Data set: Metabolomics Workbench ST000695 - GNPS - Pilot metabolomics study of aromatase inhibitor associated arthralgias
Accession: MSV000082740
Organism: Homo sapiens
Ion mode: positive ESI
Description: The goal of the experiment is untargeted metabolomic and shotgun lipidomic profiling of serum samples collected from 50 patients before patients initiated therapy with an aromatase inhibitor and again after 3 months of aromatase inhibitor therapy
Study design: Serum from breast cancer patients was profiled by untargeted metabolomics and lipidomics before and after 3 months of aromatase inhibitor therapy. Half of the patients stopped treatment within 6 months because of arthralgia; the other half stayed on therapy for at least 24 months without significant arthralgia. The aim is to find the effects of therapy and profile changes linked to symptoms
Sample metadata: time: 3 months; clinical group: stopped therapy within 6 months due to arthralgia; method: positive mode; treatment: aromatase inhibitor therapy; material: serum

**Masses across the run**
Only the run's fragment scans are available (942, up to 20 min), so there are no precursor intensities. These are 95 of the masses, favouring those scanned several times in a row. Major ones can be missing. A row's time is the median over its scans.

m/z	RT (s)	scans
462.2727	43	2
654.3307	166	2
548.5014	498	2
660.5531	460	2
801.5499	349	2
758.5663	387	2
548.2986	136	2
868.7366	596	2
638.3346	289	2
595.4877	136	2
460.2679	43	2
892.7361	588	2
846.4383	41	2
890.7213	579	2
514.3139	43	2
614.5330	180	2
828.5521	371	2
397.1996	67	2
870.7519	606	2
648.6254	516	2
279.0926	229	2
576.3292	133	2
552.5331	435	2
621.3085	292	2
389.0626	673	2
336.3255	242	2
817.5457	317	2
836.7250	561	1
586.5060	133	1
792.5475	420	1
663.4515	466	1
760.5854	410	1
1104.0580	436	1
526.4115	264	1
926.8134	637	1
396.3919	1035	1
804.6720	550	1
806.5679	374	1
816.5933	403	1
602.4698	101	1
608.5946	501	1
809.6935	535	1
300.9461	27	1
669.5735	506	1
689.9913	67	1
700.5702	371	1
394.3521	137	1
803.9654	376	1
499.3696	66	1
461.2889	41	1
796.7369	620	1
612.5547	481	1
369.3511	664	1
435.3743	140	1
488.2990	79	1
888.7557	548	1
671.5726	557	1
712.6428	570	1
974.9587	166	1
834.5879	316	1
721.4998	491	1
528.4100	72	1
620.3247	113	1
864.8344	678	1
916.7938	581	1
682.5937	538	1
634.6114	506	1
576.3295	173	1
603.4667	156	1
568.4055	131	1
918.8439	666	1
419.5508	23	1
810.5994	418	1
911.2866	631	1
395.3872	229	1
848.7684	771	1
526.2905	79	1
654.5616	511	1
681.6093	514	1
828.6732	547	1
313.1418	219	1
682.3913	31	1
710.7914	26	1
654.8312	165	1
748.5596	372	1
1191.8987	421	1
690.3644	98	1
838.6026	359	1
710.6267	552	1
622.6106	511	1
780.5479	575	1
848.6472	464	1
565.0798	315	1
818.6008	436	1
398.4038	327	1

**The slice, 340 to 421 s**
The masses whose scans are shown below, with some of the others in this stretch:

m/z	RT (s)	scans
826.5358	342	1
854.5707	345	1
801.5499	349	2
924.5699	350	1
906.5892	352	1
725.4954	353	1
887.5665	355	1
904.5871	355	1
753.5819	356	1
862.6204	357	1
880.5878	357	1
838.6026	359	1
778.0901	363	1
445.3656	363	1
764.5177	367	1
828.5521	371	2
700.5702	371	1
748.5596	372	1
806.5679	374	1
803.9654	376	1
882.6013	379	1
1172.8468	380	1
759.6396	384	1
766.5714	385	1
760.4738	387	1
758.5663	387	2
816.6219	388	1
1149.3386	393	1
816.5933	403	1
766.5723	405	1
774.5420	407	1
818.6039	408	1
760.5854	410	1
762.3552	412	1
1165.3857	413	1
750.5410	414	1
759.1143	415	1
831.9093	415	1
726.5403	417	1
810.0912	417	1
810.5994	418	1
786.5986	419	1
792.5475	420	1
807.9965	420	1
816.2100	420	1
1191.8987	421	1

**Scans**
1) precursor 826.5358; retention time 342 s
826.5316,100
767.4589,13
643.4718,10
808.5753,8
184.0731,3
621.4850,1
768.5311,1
C46H78NNaO8P+; most likely C46H78NO8P as [M+Na]+. No structure assigned. Estimated probability 0.99. Likely class: Glycerophospholipids.
Assigned peaks:
- 826.5316 C46H78NNaO8P+ precursor
- 767.4589 C43H69NaO8P+

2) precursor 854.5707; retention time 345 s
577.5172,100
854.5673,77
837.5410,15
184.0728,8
[M+NH4]+ of PI 34:1, C43H81O13P (rule-based lipid annotation).
Assigned peaks:
- 854.5673 C43H85NO13P+ precursor
- 577.5172 C37H69O4+

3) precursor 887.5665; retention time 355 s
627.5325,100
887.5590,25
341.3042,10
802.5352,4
C47H84O13P+; most likely C47H83O13P as [M+H]+. No structure assigned. Estimated probability 1.00. Likely class: Glycerophospholipids.
Assigned peaks:
- 887.5590 C47H84O13P+ precursor
- 627.5325 C41H71O4+
- 341.3042 C21H41O3+

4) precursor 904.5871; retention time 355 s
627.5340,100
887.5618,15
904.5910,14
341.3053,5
Comes out with scan 3, and the two masses fit one molecule, C47H83O13P, as [M+H]+ there and [M+NH4]+ here. That would make the ion C47H87NO13P+.
Assigned peaks:
- 904.5910 C47H87NO13P+ precursor
- 887.5618 C47H84O13P+
- 627.5340 C41H71O4+
- 341.3053 C21H41O3+

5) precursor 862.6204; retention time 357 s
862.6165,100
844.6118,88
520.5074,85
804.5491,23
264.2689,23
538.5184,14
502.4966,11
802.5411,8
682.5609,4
C46H88NO13+ fits the precursor's mass; [M+H]+ of C46H87NO13. Structure not assigned.
Assigned peaks:
- 862.6165 C46H88NO13+ precursor
- 844.6118 C46H86NO12+
- 804.5491 C42H78NO13+
- 682.5609 C40H76NO7+
- 538.5184 C34H68NO3+
- 520.5074 C34H66NO2+
- 502.4966 C34H64NO+
- 264.2689 C18H34N+

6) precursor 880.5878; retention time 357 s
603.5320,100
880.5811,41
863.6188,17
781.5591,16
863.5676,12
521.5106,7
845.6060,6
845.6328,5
[M+NH4]+ of PI 36:2, C45H83O13P (rule-based lipid annotation).
Assigned peaks:
- 863.5676 C45H84O13P+
- 781.5591 C41H82O11P+
- 603.5320 C39H71O4+

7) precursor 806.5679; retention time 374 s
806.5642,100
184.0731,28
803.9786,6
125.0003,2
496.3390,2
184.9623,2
PC 38:6, C46H80NO8P, [M+H]+; phosphatidylcholine by its class-specific fragments.
Assigned peaks:
- 806.5642 C46H81NO8P+ precursor
- 496.3390 C24H51NO7P+
- 184.0731 C5H15NO4P+
- 125.0003 C2H6O4P+

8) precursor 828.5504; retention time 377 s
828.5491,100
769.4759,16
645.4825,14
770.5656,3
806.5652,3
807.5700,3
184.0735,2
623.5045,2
Comes out with scan 7, and the two masses fit one molecule, C46H80NO8P, as [M+H]+ there and [M+Na]+ here. So this ion is probably C46H80NNaO8P+.
Assigned peaks:
- 828.5491 C46H80NNaO8P+ precursor
- 769.4759 C43H71NaO8P+

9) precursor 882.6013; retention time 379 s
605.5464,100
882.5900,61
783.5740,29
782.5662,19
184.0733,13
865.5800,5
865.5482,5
Fragments are those of a phosphatidylinositol. Mass fits PI 36:1, C45H85O13P, as [M+NH4]+.
Assigned peaks:
- 865.5800 C45H86O13P+
- 783.5740 C41H84O11P+

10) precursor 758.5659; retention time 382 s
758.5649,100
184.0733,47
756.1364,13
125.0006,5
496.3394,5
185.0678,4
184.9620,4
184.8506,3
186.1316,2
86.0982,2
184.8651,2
Level 3: PC 34:2 | C42H80NO8P | [M+H]+.
Assigned peaks:
- 758.5649 C42H81NO8P+ precursor
- 496.3394 C24H51NO7P+
- 184.0733 C5H15NO4P+
- 125.0006 C2H6O4P+

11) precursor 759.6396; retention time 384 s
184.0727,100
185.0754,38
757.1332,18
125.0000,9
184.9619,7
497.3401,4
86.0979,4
Probably SM 38:1;O2, C43H87N2O6P, as [M+H]+. A better scan would help confirm this. Estimated probability 0.85.
Assigned peaks:
- 184.0727 C5H15NO4P+
- 125.0000 C2H6O4P+

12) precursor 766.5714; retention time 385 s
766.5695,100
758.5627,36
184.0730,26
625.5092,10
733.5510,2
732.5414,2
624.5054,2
[M+H]+ of PC O-36:5, C44H80NO7P (rule-based lipid annotation). Only the total of carbons and double bonds is known.
Assigned peaks:
- 766.5695 C44H81NO7P+ precursor
- 184.0730 C5H15NO4P+

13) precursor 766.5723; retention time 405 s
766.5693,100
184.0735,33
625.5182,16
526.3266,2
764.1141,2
Lipid: PC O-36:5 (C44H80NO7P, [M+H]+).
Assigned peaks:
- 766.5693 C44H81NO7P+ precursor
- 526.3266 C28H49NO6P+
- 184.0735 C5H15NO4P+

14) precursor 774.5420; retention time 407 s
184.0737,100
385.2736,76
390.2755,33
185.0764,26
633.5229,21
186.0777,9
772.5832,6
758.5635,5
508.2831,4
The ion is C45H77NO7P+. Estimated probability 0.99. Likely class: Glycerophospholipids.
Assigned peaks:
- 508.2831 C27H43NO6P+
- 390.2755 C20H41NO4P+
- 184.0737 C5H15NO4P+

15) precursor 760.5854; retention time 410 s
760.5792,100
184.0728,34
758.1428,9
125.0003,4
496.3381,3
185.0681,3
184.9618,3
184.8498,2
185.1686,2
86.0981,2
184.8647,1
Fragments are those of a phosphatidylcholine. Mass fits PC 34:1, C42H82NO8P, as [M+H]+. Only the total of carbons and double bonds is known.
Assigned peaks:
- 760.5792 C42H83NO8P+ precursor
- 496.3381 C24H51NO7P+
- 184.0728 C5H15NO4P+
- 125.0003 C2H6O4P+

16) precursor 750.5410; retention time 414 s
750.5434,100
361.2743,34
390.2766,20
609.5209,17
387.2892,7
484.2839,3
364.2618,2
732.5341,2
C43H77NO7P+; most likely C43H76NO7P as [M+H]+. No structure assigned. Estimated probability 0.99. Likely class: Glycerophospholipids.
Assigned peaks:
- 750.5434 C43H77NO7P+ precursor
- 732.5341 C43H75NO6P+
- 484.2839 C25H43NO6P+
- 390.2766 C20H41NO4P+
- 387.2892 C25H39O3+
- 361.2743 C23H37O3+

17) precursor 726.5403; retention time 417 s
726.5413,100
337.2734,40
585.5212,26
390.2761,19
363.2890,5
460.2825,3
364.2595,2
Lipid PE O-36:4 (C41H76NO7P, [M+H]+); chains and positions are not fixed. Estimated probability 0.99.
Assigned peaks:
- 726.5413 C41H77NO7P+ precursor
- 585.5212 C39H69O3+
- 460.2825 C23H43NO6P+
- 390.2761 C20H41NO4P+
- 364.2595 C18H39NO4P+
- 363.2890 C23H39O3+
- 337.2734 C21H37O3+

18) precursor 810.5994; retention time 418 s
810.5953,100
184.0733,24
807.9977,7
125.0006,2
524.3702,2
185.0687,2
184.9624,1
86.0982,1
[M+H]+ of PC 38:4, C46H84NO8P (rule-based lipid annotation).
Assigned peaks:
- 810.5953 C46H85NO8P+ precursor
- 524.3702 C26H55NO7P+
- 184.0733 C5H15NO4P+
- 125.0006 C2H6O4P+

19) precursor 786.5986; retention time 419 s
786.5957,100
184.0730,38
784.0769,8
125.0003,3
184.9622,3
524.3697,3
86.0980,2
PC 36:2, C44H84NO8P, [M+H]+; phosphatidylcholine by its class-specific fragments.
Assigned peaks:
- 786.5957 C44H85NO8P+ precursor
- 524.3697 C26H55NO7P+
- 184.0730 C5H15NO4P+
- 125.0003 C2H6O4P+

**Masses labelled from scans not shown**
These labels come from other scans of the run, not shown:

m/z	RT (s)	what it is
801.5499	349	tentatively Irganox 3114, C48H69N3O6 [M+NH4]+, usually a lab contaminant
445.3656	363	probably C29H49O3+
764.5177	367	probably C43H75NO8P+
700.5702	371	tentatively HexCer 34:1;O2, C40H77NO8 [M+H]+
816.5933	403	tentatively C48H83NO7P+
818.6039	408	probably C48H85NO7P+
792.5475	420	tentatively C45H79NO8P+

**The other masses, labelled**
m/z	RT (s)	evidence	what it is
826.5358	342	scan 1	probably C46H78NO8P [M+Na]+
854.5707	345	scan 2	PI 34:1, C43H81O13P [M+NH4]+
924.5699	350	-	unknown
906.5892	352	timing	probably [M+2Na-H]+ of the molecule that gives 862.6204 (C46H87NO13)
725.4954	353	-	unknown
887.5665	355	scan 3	probably C47H83O13P [M+H]+
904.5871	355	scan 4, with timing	probably [M+NH4]+ of the molecule that gives 887.5665 (C47H83O13P)
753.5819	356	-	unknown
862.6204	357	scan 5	probably C46H87NO13 [M+H]+
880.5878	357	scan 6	PI 36:2, C45H83O13P [M+NH4]+
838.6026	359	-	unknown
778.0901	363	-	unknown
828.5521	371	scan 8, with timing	probably [M+Na]+ of the molecule that gives 806.5679 (PC 38:6)
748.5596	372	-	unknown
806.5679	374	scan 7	PC 38:6, C46H80NO8P [M+H]+
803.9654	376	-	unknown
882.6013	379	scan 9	PI 36:1, C45H85O13P [M+NH4]+
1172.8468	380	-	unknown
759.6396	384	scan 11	likely SM 38:1;O2, C43H87N2O6P [M+H]+
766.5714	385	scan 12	PC O-36:5, C44H80NO7P [M+H]+
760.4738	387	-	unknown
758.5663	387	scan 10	PC 34:2, C42H80NO8P [M+H]+
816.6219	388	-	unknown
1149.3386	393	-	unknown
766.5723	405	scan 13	PC O-36:5, C44H80NO7P [M+H]+
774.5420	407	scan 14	C45H77NO7P+
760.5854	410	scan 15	PC 34:1, C42H82NO8P [M+H]+
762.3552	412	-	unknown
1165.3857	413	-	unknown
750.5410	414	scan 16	probably C43H76NO7P [M+H]+
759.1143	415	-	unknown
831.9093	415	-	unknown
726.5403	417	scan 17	PE O-36:4, C41H76NO7P [M+H]+
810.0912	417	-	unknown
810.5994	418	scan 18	PC 38:4, C46H84NO8P [M+H]+
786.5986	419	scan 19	PC 36:2, C44H84NO8P [M+H]+
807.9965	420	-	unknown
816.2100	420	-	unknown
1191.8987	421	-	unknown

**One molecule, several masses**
- At 355 s, 2 masses probably come from one molecule, C47H83O13P: 887.5665 [M+H]+ and 904.5871 [M+NH4]+.
- At 357 s, 2 masses probably come from one molecule, C46H87NO13: 862.6204 [M+H]+ and 906.5892 [M+2Na-H]+.
- At 374 s, 2 masses probably come from one molecule, PC 38:6 (C46H80NO8P): 806.5679 [M+H]+ and 828.5521 [M+Na]+.